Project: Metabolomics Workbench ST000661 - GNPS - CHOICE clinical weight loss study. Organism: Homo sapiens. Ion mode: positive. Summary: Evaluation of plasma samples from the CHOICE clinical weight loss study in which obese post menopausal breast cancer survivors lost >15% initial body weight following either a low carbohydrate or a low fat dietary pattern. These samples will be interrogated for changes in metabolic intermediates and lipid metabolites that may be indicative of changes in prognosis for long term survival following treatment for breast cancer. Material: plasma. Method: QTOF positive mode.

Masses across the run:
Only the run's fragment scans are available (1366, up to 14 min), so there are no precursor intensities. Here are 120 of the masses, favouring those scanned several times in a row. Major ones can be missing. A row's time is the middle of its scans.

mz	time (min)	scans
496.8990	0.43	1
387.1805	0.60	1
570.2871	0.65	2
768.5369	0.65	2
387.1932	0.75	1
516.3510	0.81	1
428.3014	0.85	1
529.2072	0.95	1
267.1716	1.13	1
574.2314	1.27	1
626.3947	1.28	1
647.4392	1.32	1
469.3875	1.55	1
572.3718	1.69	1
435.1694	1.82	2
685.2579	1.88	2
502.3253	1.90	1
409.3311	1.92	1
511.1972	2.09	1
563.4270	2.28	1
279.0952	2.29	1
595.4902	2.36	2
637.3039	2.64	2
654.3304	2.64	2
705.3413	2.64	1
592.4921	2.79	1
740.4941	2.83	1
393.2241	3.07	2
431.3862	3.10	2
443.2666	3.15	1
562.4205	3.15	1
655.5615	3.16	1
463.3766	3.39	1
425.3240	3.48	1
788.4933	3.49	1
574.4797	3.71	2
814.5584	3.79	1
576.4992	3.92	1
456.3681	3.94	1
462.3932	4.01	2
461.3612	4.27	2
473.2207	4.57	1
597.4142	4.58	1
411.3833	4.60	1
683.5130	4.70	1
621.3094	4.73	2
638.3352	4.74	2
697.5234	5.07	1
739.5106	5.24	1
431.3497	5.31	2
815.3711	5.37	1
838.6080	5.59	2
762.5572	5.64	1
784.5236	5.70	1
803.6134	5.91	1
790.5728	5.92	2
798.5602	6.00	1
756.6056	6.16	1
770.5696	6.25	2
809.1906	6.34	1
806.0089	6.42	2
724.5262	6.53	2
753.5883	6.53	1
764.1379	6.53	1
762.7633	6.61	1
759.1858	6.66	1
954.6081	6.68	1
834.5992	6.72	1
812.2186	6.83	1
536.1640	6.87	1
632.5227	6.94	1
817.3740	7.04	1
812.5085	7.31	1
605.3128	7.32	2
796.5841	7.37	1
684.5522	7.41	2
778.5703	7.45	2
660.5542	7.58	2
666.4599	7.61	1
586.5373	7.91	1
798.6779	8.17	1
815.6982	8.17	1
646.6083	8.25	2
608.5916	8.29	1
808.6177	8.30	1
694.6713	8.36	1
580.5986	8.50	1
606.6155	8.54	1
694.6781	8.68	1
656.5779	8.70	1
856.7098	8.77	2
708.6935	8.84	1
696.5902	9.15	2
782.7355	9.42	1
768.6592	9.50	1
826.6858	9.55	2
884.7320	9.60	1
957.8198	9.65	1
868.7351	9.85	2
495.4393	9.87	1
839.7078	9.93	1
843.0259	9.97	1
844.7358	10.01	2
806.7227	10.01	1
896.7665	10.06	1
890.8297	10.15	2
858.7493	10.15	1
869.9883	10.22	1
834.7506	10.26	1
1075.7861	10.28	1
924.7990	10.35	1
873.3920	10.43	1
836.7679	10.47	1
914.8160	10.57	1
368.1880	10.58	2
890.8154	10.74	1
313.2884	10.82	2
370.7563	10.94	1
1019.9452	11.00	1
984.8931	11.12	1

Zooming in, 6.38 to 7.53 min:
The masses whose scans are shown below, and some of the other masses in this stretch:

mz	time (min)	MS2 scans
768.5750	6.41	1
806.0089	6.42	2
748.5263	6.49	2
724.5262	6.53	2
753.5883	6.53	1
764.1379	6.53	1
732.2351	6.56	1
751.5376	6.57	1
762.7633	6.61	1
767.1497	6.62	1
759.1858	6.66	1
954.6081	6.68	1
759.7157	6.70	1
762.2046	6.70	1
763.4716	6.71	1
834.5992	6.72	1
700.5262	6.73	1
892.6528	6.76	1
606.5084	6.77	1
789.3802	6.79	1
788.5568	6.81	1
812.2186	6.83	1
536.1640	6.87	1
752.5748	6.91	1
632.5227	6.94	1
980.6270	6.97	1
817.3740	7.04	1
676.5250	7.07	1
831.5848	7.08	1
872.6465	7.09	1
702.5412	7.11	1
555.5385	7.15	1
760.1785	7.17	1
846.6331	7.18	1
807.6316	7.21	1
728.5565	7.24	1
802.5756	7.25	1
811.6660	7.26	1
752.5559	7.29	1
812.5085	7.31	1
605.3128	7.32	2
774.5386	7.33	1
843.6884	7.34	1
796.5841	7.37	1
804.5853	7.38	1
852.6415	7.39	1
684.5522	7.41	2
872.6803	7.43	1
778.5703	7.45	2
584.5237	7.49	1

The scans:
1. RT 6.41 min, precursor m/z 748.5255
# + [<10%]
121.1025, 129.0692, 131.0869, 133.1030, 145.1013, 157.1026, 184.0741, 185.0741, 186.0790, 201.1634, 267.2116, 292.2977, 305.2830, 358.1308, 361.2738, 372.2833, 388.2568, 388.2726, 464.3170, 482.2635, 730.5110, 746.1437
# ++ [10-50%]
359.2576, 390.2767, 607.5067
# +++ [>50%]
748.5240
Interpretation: Ion formula C43H75NO7P+; adduct and structure open. Confidence 1.00. Likely class: Glycerophospholipids.
Fragment ions: 748.5240 C43H75NO7P+ precursor; 390.2767 C20H41NO4P+; 361.2738 C23H37O3+; 359.2576 C23H35O3+; 184.0741 C5H15NO4P+

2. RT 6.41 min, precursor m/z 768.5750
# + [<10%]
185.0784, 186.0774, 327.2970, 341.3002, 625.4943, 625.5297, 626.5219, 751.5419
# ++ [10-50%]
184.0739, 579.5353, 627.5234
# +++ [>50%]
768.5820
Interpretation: Level 4: C40H83NO10P+.
Fragment ions: 768.5820 C40H83NO10P+ precursor; 579.5353 C37H71O4+; 184.0739 C5H15NO4P+

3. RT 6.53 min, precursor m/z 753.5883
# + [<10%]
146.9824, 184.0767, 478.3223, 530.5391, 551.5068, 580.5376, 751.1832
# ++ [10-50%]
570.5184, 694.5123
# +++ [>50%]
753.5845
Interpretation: Lipid SM 36:1;O2 (C41H83N2O6P, [M+Na]+); chains and positions are not fixed. Confidence 0.95.
Fragment ions: 753.5845 C41H83N2NaO6P+ precursor; 694.5123 C38H74NNaO6P+

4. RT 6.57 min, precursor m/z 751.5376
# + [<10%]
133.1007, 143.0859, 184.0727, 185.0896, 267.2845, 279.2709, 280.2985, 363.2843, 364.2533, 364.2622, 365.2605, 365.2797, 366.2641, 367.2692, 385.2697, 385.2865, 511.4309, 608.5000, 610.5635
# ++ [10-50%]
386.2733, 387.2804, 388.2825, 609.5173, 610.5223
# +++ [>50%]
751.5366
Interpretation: Neutral losses: C2H8NO4P to 610.5223. Formula candidates: C42H76N2O7P+, score 0.10. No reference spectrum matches.

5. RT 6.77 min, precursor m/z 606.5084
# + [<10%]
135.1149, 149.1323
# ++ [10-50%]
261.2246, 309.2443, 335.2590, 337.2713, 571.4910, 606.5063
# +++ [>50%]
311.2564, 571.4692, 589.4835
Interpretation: diacylglycerol; DG 34:4; C37H64O5; [M+NH4]+.
Fragment ions: 606.5063 C37H68NO5+ precursor; 589.4835 C37H65O5+; 335.2590 C21H35O3+; 309.2443 C19H33O3+; 149.1323 C11H17+

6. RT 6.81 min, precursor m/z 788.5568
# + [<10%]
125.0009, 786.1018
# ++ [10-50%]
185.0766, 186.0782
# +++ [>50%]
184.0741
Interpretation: [M+H]+ of PC O-38:8, C46H78NO7P (rule-based lipid annotation).
Fragment ions: 184.0741 C5H15NO4P+; 125.0009 C2H6O4P+

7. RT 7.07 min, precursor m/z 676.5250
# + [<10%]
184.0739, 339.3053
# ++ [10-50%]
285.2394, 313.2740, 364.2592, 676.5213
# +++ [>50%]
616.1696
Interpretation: Ion formula C37H75NO7P+; adduct and structure open.

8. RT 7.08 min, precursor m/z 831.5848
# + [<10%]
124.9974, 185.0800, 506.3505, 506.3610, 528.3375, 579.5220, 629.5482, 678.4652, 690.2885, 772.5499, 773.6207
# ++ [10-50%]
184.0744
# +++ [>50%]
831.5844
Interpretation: Probably PC 36:4;O2, C44H80NO10P, as [M+NH4]+. This scan alone may not settle the call. Confidence 0.75.
Fragment ions: 831.5844 C44H84N2O10P+ precursor; 772.5499 C42H79NO9P+; 579.5220 C32H72N2O4P+; 506.3610 C26H53NO6P+; 506.3505 C29H48NO6+; 184.0744 C5H15NO4P+; 124.9974 C4HN2O3+

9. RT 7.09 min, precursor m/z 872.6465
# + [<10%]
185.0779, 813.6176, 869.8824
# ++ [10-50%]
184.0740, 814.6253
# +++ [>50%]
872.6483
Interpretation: [M+H]+ of PC O-44:8, C52H90NO7P (rule-based lipid annotation).
Fragment ions: 872.6483 C52H91NO7P+ precursor; 814.6253 C50H87O6P+•; 813.6176 C50H86O6P+; 184.0740 C5H15NO4P+

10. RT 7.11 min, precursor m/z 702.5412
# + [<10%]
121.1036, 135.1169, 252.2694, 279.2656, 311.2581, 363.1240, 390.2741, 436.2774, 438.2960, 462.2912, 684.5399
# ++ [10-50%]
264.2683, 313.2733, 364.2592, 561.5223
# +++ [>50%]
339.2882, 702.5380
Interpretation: Tentative: PE O-34:2 (C39H76NO7P, [M+H]+). Class: ether phosphatidylethanolamine.
Fragment ions: 702.5380 C39H77NO7P+ precursor; 438.2960 C21H45NO6P+; 364.2592 C22H36O4+•; 339.2882 C21H39O3+; 313.2733 C19H37O3+; 311.2581 C19H35O3+; 135.1169 C10H15+

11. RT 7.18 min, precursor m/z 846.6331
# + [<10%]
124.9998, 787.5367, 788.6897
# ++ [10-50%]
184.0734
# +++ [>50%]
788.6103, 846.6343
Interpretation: [M+H]+ of PC O-42:7, C50H88NO7P (rule-based lipid annotation).
Fragment ions: 846.6343 C50H89NO7P+ precursor; 788.6103 C48H85O6P+•; 184.0734 C5H15NO4P+

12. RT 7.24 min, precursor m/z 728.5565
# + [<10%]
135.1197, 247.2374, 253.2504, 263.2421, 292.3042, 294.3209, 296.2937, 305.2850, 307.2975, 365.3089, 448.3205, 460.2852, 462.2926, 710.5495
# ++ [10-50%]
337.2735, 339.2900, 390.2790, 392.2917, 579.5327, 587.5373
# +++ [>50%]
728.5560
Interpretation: Likely formula C41H78NO7P ([M+H]+, ion C41H79NO7P+). Confidence 0.97. Likely class: Glycerophospholipids.
Fragment ions: 728.5560 C41H79NO7P+ precursor; 710.5495 C41H77NO6P+; 587.5373 C39H71O3+; 579.5327 C37H71O4+; 392.2917 C20H43NO4P+; 339.2900 C21H39O3+; 337.2735 C21H37O3+

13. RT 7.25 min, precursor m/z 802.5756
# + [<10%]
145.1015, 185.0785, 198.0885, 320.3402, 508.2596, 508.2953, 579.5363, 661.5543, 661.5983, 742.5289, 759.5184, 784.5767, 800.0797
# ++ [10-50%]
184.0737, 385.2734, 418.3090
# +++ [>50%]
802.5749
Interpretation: Ion formula C47H81NO7P+; adduct and structure open. Confidence 0.99. Likely class: Glycerophospholipids.
Fragment ions: 802.5749 C47H81NO7P+ precursor; 198.0885 C6H17NO4P+; 184.0737 C5H15NO4P+

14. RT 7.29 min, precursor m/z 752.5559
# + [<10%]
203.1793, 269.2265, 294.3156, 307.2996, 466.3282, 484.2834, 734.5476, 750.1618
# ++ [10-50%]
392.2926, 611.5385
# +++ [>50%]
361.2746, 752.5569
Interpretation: Lipid PE O-38:5 (C43H78NO7P, [M+H]+); chains and positions are not fixed. Confidence 0.99.
Fragment ions: 752.5569 C43H79NO7P+ precursor; 734.5476 C43H77NO6P+; 611.5385 C41H71O3+; 484.2834 C25H43NO6P+; 392.2926 C20H43NO4P+; 361.2746 C23H37O3+; 294.3156 C20H40N+; 203.1793 C15H23+

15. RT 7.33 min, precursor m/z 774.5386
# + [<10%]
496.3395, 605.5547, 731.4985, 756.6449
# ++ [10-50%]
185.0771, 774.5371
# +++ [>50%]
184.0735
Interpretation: Comes out with scan 14, and the two masses fit one molecule, C43H78NO7P, as [M+H]+ there and [M+Na]+ here. That would make the ion C43H78NNaO7P+.
Fragment ions: 774.5371 C43H78NNaO7P+ precursor; 731.4985 C41H73NaO7P+

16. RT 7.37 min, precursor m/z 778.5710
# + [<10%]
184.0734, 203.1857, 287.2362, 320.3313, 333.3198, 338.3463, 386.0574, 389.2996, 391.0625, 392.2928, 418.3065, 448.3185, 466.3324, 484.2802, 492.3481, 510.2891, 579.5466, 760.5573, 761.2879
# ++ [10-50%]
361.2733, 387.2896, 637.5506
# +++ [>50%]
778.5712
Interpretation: Ion formula C45H81NO7P+; adduct and structure open. Confidence 1.00. Likely class: Glycerophospholipids.
Fragment ions: 778.5712 C45H81NO7P+ precursor; 484.2802 C25H43NO6P+; 418.3065 C22H45NO4P+; 392.2928 C20H43NO4P+; 387.2896 C25H39O3+; 361.2733 C23H37O3+; 320.3313 C22H42N+; 184.0734 C5H15NO4P+

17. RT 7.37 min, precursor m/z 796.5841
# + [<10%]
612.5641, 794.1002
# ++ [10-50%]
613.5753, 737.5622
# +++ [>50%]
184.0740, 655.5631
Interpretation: Ion formula C45H83NO8P+; adduct and structure open. Confidence 1.00. Likely class: Glycerophospholipids.
Fragment ions: 655.5631 C43H75O4+; 613.5753 C38H77O5+; 184.0740 C5H15NO4P+

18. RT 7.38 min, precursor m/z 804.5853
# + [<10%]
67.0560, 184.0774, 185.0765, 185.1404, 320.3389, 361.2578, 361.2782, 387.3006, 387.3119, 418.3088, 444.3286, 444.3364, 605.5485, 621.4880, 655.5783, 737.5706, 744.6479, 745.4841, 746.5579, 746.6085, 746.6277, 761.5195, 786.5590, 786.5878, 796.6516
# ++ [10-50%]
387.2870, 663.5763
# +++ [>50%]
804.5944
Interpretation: Tentative composition C47H83NO7P+.

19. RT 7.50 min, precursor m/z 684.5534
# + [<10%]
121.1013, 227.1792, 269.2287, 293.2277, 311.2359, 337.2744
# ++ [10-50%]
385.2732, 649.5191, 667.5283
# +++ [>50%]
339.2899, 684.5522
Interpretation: Lipid: DG 18:1_22:6 (C43H70O5, [M+NH4]+).
Fragment ions: 684.5522 C43H74NO5+ precursor; 667.5283 C43H71O5+; 649.5191 C43H69O4+; 385.2732 C25H37O3+; 339.2899 C21H39O3+; 337.2744 C21H37O3+; 311.2359 C22H31O+; 293.2277 C22H29+

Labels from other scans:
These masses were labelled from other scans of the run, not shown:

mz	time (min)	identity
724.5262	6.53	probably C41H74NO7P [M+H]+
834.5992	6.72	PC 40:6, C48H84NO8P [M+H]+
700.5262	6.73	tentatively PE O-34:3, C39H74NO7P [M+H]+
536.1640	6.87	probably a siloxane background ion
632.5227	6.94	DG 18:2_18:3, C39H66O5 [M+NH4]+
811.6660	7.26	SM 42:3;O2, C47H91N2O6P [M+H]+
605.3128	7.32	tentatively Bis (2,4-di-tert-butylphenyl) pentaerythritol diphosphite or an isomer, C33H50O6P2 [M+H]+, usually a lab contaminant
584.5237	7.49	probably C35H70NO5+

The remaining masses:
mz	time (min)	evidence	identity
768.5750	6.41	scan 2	C40H83NO10P+
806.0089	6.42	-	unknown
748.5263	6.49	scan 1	C43H75NO7P+
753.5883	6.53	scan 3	SM 36:1;O2, C41H83N2O6P [M+Na]+
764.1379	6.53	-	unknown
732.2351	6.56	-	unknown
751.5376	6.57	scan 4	unknown
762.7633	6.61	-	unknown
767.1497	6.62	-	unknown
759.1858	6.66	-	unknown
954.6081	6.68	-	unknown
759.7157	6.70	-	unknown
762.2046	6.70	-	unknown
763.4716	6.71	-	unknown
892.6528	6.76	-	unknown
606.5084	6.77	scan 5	DG 34:4, C37H64O5 [M+NH4]+
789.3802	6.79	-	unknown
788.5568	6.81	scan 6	PC O-38:8, C46H78NO7P [M+H]+
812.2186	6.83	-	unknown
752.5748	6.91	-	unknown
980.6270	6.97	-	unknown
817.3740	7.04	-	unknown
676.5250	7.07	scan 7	probably C37H75NO7P+
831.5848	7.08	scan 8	likely PC 36:4;O2, C44H80NO10P [M+NH4]+
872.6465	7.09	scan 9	PC O-44:8, C52H90NO7P [M+H]+
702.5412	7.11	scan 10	tentatively PE O-34:2 or an isomer, C39H76NO7P [M+H]+
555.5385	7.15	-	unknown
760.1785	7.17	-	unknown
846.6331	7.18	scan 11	PC O-42:7, C50H88NO7P [M+H]+
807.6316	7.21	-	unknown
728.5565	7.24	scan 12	probably C41H78NO7P [M+H]+
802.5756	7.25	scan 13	C47H81NO7P+
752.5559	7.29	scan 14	PE O-38:5, C43H78NO7P [M+H]+
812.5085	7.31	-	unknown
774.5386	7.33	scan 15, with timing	probably [M+Na]+ of the molecule that gives 752.5559 (PE O-38:5)
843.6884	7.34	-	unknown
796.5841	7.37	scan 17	C45H83NO8P+
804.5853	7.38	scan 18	tentatively C47H83NO7P+
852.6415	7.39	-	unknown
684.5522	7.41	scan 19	DG 18:1_22:6, C43H70O5 [M+NH4]+
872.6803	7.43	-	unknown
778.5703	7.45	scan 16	C45H81NO7P+

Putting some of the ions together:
- At 7.29 min, 2 masses probably come from one molecule, PE O-38:5 (C43H78NO7P): 752.5559 [M+H]+ and 774.5386 [M+Na]+.